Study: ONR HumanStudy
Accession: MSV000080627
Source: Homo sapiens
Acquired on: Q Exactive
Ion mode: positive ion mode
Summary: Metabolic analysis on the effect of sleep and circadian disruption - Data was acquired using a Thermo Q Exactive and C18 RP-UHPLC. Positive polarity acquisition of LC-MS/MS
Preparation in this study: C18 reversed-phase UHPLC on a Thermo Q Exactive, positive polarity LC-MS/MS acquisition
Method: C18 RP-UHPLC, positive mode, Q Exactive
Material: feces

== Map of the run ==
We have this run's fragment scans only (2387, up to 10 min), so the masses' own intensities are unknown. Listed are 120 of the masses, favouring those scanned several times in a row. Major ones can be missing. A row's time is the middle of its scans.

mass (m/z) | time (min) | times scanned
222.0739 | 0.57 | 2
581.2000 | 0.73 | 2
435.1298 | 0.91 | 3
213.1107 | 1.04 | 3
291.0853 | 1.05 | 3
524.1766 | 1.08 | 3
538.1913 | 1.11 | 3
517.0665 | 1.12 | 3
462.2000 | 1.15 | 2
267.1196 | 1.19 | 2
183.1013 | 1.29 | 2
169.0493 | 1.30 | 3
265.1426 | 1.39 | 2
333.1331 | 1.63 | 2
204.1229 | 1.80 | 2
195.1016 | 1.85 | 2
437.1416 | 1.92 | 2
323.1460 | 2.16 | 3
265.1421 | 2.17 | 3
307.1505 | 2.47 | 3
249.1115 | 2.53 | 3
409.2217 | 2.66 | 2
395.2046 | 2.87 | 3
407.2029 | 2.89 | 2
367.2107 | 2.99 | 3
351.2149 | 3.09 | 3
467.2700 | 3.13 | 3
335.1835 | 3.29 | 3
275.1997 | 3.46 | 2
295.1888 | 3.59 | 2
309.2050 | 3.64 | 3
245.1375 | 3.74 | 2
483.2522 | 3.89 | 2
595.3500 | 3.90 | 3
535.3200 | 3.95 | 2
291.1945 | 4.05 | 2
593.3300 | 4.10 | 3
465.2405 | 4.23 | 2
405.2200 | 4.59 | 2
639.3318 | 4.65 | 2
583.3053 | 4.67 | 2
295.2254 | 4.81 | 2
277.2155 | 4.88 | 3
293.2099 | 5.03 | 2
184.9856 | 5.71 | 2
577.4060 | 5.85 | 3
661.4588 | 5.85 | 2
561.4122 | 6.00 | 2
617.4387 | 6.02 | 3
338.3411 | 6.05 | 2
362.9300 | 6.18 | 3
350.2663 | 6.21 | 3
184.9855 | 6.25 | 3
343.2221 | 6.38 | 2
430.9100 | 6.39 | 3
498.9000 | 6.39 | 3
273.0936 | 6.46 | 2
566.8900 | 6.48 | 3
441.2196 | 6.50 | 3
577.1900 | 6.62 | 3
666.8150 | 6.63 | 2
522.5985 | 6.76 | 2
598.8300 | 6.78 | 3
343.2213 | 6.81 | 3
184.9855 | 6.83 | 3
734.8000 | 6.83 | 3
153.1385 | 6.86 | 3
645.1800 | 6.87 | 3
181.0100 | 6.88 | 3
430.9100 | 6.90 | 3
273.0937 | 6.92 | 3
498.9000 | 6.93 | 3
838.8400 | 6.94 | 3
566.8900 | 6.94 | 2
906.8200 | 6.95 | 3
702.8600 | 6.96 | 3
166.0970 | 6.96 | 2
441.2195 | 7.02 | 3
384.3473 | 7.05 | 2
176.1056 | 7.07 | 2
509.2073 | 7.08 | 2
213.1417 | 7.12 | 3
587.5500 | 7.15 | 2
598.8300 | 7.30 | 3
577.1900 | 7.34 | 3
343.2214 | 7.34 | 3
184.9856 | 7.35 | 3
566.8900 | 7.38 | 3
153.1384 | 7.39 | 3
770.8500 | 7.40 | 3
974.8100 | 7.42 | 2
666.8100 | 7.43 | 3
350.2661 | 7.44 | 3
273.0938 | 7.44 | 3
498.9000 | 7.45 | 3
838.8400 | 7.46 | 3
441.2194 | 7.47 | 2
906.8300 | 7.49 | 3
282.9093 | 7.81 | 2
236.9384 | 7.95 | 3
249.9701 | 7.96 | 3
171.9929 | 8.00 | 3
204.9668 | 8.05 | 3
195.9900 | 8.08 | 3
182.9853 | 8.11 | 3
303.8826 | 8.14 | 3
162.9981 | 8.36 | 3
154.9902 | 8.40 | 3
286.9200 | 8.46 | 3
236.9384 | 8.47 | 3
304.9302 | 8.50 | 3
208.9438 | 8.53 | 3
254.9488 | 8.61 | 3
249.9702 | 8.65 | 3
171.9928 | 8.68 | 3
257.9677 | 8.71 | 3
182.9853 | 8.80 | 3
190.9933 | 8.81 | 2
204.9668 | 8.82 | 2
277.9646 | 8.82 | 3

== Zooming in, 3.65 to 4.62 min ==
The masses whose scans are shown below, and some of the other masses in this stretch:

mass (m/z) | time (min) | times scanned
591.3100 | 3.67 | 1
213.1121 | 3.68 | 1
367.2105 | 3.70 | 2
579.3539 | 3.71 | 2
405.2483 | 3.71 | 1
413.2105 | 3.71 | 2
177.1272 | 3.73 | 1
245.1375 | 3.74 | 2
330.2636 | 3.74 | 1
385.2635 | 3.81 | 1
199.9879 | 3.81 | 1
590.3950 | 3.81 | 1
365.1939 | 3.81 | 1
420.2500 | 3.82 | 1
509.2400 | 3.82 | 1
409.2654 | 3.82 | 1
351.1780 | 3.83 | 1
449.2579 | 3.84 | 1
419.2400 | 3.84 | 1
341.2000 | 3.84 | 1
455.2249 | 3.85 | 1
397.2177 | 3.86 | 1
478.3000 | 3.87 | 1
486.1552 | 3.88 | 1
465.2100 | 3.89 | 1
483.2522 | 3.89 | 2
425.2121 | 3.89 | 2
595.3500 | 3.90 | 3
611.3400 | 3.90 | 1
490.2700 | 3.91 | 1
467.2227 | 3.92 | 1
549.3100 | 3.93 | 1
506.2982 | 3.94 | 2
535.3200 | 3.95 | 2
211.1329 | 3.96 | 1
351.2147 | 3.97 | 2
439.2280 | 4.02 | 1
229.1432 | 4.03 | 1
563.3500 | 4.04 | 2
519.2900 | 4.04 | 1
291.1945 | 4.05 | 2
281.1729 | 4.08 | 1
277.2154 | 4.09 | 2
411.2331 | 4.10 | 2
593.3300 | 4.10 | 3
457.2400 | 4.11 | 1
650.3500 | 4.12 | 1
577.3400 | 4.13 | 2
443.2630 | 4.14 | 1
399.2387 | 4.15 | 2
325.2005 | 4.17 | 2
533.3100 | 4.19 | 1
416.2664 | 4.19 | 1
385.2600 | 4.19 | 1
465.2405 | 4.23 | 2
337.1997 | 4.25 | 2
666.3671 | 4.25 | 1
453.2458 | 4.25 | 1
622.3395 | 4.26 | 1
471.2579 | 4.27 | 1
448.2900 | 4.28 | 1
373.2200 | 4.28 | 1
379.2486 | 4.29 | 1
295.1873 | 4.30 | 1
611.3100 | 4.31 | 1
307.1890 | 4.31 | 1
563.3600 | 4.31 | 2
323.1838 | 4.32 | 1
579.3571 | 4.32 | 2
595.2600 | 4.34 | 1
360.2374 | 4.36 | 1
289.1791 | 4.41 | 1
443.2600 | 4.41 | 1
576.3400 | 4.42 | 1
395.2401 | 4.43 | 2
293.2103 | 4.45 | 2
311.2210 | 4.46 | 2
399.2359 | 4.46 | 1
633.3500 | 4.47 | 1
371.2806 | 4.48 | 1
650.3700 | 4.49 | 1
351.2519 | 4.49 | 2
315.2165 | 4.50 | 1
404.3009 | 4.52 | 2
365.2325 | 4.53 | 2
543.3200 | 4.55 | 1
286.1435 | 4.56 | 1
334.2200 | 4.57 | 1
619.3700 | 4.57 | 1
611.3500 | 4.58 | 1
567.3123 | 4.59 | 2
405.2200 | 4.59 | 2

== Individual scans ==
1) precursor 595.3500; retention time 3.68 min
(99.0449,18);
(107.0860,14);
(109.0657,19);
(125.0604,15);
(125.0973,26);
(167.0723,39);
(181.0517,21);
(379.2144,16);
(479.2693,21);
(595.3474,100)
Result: Best ion formula, uncertain: C33H47N4O6+. Another ion of the same compound would help confirm this. (p = 0.53)

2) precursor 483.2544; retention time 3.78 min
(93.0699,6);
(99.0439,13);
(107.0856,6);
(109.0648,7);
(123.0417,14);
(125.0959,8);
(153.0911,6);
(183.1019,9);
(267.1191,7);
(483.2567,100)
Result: Fragments with one fitting formula: 107.0856 C8H11+, 93.0699 C7H9+.

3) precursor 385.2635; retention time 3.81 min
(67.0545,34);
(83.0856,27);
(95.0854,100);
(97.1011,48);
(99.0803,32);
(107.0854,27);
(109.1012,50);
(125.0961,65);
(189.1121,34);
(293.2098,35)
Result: Fragments with one fitting formula: 109.1012 C8H13+, 97.1011 C7H13+, 95.0854 C7H11+, 83.0856 C6H11+, 67.0545 C5H7+. Candidate ion formulas, none certain: C19H37N4O2S+, score 0.25.

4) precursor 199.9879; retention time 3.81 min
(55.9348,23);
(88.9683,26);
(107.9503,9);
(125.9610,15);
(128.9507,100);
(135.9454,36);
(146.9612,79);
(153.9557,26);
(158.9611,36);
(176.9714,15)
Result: Likely inorganic or metal-containing ion. (p = 0.80)

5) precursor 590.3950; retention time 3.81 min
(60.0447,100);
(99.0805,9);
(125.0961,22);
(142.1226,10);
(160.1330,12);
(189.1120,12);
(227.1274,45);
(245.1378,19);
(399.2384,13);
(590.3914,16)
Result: Fragments with one fitting formula: 60.0447 C2H6NO+. Candidate ion formulas, none certain: C34H57NO5P+, score 0.13.

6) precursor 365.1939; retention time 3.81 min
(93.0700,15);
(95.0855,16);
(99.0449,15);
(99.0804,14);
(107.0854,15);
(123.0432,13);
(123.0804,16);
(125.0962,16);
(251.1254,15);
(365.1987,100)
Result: Best ion formula, uncertain: C20H29O6+. (p = 0.74)

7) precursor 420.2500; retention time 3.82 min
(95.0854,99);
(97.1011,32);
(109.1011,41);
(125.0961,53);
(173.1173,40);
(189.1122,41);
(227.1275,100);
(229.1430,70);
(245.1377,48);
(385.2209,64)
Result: Fragments with one fitting formula: 109.1011 C8H13+, 97.1011 C7H13+, 95.0854 C7H11+.

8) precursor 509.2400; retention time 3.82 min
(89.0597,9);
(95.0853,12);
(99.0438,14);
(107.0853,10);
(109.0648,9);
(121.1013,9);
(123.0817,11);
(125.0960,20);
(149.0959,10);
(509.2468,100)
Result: Fragments with one fitting formula: 107.0853 C8H11+, 95.0853 C7H11+, 89.0597 C4H9O2+. Possible markers: 89.0597 (polyethylene glycol unit).

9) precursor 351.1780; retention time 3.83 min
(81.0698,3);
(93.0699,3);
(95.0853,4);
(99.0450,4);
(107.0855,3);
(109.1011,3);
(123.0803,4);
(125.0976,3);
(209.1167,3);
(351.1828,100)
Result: Best ion formula, uncertain: C19H27O6+. May be an in-source fragment. (p = 0.63)

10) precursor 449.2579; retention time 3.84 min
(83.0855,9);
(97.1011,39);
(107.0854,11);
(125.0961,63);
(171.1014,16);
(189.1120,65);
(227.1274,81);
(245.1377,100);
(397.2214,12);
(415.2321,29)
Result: Fragments with one fitting formula: 107.0854 C8H11+, 97.1011 C7H13+, 83.0855 C6H11+.

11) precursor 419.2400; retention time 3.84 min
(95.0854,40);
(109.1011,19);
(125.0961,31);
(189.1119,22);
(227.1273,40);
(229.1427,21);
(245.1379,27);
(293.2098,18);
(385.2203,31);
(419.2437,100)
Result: Fragments with one fitting formula: 109.1011 C8H13+, 95.0854 C7H11+.

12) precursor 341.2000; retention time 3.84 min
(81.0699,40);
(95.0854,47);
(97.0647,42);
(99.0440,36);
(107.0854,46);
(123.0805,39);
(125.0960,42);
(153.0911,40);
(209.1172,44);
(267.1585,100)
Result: Fragments with one fitting formula: 107.0854 C8H11+, 95.0854 C7H11+, 81.0699 C6H9+.

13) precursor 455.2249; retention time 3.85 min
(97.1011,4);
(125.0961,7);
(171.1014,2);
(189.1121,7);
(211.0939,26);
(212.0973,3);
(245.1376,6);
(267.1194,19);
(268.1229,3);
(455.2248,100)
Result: Best ion formula, uncertain: C21H36NaO9+.

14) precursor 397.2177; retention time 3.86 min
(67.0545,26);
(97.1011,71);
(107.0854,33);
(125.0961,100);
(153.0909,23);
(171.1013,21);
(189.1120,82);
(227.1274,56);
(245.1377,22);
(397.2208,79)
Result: Fragments with one fitting formula: 107.0854 C8H11+, 97.1011 C7H13+, 67.0545 C5H7+. Candidate ion formulas, none certain: C19H34NaO7+, score 0.09.

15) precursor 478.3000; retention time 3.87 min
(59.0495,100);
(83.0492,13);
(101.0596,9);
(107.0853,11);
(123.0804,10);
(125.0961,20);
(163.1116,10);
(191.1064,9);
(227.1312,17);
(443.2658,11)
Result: Neutral losses: H2O + NH3 to 443.2658. C23H44NO9+; most likely C23H40O9 as [M+NH4]+. No structure assigned. (p = 0.86)

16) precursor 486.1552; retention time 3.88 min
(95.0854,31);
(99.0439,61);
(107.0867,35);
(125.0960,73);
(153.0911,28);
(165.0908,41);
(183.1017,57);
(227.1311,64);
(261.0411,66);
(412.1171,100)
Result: Fragments with one fitting formula: 107.0867 C8H11+, 95.0854 C7H11+. Candidate ion formulas, none certain: C28H24NO7+, score 0.16.

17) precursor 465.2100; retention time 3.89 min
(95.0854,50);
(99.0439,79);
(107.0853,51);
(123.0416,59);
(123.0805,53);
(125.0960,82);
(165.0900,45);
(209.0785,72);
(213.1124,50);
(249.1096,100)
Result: Fragments with one fitting formula: 107.0853 C8H11+, 95.0854 C7H11+.

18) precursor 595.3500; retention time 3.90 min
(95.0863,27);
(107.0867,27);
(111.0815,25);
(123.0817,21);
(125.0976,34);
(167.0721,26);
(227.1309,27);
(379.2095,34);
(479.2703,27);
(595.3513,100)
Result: Fragments with one fitting formula: 111.0815 C7H11O+, 107.0867 C8H11+, 95.0863 C7H11+.

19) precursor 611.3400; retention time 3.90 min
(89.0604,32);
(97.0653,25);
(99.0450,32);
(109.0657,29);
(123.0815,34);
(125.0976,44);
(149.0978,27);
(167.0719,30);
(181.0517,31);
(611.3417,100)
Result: Best ion formula, uncertain: C32H51O11+. (p = 0.58).
Possible structures for C32H50O11 [M+H]+ (probability): 40% CC=CC(C)C1OC1(C)C(O)C1COC(=O)C(O)C(OC)C(C)C(=O)C(C)C(O)C(C)=CC(C)C(=O)CC(O)C(C)C1=O; 60% none of these

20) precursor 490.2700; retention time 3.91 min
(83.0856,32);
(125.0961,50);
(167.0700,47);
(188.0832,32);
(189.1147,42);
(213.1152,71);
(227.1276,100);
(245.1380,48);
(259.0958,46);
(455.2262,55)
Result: Fragments with one fitting formula: 83.0856 C6H11+.

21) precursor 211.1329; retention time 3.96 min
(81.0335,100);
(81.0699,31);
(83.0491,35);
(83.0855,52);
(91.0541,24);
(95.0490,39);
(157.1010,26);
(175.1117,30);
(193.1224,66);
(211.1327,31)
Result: Composition C12H19O3+; not identified further. (p = 1.00)

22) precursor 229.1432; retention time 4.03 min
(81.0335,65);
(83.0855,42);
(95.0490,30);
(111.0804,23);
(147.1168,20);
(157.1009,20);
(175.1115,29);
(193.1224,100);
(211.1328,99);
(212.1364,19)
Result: Composition C12H21O4+; not identified further. (p = 1.00)

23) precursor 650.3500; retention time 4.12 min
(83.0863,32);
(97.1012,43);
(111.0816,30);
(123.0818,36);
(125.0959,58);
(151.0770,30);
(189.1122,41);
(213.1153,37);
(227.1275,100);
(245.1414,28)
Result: Fragments with one fitting formula: 111.0816 C7H11O+, 97.1012 C7H13+, 83.0863 C6H11+.

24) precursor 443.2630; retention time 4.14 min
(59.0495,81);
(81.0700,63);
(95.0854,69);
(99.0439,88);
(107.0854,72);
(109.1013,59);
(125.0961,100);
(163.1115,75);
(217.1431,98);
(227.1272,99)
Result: Composition C23H39O8+; not identified further. Another ion of the same compound would help confirm this. (p = 0.94)

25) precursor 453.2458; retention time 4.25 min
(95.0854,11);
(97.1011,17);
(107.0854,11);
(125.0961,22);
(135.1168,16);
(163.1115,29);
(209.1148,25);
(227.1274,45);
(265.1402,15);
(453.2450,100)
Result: Composition C22H38NaO8+; not identified further. Another ion of the same compound would help confirm this. (p = 0.96)

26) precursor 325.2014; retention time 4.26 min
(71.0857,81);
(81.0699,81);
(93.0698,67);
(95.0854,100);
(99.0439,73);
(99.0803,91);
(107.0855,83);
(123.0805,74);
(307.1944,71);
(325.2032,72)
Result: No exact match. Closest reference: FA 18:3;O2 ([M+H-H2O]+ 293.2111), shifted by +31.9898 (+O2). Ion formula C18H29O5+. The scaffold is a hypothesis.

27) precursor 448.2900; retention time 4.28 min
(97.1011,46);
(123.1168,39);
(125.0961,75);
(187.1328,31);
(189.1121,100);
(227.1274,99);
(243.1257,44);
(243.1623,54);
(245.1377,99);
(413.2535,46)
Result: Composition C22H42NO8+; not identified further. (p = 0.99)

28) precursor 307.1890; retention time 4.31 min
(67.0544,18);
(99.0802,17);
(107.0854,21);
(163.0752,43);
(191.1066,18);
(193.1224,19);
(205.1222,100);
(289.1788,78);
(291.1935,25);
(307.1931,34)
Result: Composition C18H27O4+; not identified further. (p = 1.00)

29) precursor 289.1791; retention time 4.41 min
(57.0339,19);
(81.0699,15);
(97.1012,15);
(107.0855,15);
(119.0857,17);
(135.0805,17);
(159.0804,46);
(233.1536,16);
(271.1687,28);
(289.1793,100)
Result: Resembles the [M+H-H2O]+ spectrum of FA 18:3;O2 (m/z 293.2111); the precursor differs by -H4. That gives C18H25O3+. The formula is firmer than the structure.

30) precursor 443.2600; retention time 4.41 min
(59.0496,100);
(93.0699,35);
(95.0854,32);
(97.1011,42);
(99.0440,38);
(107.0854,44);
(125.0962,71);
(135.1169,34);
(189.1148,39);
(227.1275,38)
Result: Composition C23H39O8+; not identified further. (p = 0.93)

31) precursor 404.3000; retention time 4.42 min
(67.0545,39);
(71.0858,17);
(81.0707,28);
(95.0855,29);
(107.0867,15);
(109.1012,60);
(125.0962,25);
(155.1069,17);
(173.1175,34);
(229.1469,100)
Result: C21H42NO6+; most likely C21H38O6 as [M+NH4]+. No structure assigned. (p = 0.95)

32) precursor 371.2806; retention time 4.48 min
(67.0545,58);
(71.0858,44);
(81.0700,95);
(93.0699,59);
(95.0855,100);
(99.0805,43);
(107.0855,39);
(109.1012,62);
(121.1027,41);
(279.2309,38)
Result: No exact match. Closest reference: MG 16:1 ([M+H]+ 329.2686), shifted by +42.0106 (+C2H2O). That gives C21H38O5 ([M+H]+). The scaffold is a hypothesis.

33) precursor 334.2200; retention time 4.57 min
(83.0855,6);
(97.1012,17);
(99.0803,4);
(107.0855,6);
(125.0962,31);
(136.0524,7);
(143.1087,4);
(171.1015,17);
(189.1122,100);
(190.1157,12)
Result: C16H32NO6+; most likely C16H28O6 as [M+NH4]+. No structure assigned. (p = 0.90).
Possible structures for C16H28O6 [M+NH4]+ (probability): 29% 9-(hexanoyloxymethoxy)-9-oxononanoic acid, CCCCCC(=O)OCOC(=O)CCCCCCCC(=O)O; 71% none of these

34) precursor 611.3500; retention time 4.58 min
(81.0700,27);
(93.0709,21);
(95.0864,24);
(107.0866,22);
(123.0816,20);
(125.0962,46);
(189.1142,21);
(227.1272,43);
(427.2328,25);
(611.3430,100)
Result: Fragments with one fitting formula: 107.0866 C8H11+, 95.0864 C7H11+, 93.0709 C7H9+, 81.0700 C6H9+.

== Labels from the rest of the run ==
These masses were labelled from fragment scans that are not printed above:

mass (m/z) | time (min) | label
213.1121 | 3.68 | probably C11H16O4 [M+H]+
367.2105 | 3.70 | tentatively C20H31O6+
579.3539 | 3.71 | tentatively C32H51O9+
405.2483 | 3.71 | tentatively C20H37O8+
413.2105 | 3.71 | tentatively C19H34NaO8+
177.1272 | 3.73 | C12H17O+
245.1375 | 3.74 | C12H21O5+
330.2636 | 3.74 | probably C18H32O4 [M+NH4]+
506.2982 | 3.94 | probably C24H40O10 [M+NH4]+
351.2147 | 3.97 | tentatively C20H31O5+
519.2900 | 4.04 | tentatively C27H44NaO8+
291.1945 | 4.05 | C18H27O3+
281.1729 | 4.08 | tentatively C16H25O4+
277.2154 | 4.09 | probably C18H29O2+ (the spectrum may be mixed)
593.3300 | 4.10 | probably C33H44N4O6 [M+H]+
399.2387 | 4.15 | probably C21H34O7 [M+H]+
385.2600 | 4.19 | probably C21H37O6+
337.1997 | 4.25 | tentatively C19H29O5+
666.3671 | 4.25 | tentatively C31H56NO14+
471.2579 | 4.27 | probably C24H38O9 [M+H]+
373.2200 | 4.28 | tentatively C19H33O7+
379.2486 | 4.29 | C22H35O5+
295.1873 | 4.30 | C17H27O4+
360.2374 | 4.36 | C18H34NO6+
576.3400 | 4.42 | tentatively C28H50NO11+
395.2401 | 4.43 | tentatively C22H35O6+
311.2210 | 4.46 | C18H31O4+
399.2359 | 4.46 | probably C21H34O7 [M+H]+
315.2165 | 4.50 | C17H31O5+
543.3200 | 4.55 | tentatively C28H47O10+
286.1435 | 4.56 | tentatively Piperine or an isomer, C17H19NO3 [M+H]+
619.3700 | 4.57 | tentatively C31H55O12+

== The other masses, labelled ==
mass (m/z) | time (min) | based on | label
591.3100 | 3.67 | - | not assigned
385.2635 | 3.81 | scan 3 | not assigned
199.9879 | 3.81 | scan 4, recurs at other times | probably an inorganic or metal-containing ion (perhaps background, or a peak's tail)
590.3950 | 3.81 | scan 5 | not assigned
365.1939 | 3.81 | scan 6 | tentatively C20H29O6+
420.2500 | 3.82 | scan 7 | not assigned
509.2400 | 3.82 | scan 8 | not assigned
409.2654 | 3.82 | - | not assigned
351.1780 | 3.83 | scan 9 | tentatively C19H27O6+
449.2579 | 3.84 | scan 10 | not assigned
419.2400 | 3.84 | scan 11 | not assigned
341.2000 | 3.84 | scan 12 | not assigned
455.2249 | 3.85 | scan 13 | tentatively C21H36NaO9+
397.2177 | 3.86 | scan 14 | not assigned
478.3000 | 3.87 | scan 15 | probably C23H40O9 [M+NH4]+
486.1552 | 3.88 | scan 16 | not assigned
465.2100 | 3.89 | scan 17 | not assigned
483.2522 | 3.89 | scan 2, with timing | probably [M+Na]+ of the molecule that gives 478.3000 (C23H40O9)
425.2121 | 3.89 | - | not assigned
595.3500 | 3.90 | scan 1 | tentatively C33H47N4O6+
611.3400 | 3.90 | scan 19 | tentatively C32H51O11+
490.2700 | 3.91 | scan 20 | not assigned
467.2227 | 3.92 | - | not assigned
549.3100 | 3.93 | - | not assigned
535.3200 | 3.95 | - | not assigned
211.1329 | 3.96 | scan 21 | C12H19O3+
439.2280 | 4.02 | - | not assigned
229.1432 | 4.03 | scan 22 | C12H21O4+
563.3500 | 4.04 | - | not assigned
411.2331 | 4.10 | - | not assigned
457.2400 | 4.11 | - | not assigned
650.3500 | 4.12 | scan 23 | not assigned
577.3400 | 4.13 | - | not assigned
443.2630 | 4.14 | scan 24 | probably C23H39O8+
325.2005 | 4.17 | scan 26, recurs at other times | C18H29O5+ (perhaps background, or a peak's tail)
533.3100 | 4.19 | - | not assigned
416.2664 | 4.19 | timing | probably [M+NH4]+ of the molecule that gives 399.2387 (C21H34O7)
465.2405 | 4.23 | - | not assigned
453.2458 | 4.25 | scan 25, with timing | probably C22H38NaO8+, though it may just be [M+H-H2O]+ of the molecule that gives 471.2579 (C24H38O9)
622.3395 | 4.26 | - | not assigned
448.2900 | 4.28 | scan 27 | C22H42NO8+
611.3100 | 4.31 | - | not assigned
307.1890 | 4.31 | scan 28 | C18H27O4+
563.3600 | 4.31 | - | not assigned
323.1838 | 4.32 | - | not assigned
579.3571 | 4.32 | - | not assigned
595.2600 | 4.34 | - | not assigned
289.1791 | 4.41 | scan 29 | C18H25O3+
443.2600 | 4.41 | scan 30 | C23H39O8+
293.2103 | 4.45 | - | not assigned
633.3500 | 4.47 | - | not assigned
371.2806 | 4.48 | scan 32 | probably C21H38O5 [M+H]+
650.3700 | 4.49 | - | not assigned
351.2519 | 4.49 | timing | probably [M+H-2H2O]+ of the molecule that gives 404.3009 (C21H38O6)
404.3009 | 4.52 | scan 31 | probably C21H38O6 [M+NH4]+
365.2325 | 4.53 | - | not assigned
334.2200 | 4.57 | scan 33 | probably C16H28O6 [M+NH4]+
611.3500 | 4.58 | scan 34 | not assigned
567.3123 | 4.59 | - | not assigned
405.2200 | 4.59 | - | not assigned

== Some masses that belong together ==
- At 3.87 min, 2 masses probably come from one molecule, C23H40O9: 478.3000 [M+NH4]+ and 483.2522 [M+Na]+.
- At 4.15 min, 2 masses probably come from one molecule, C21H34O7: 399.2387 [M+H]+ and 416.2664 [M+NH4]+.
- At 4.52 min, 2 masses probably come from one molecule, C21H38O6: 404.3009 [M+NH4]+ and 351.2519 [M+H-2H2O]+.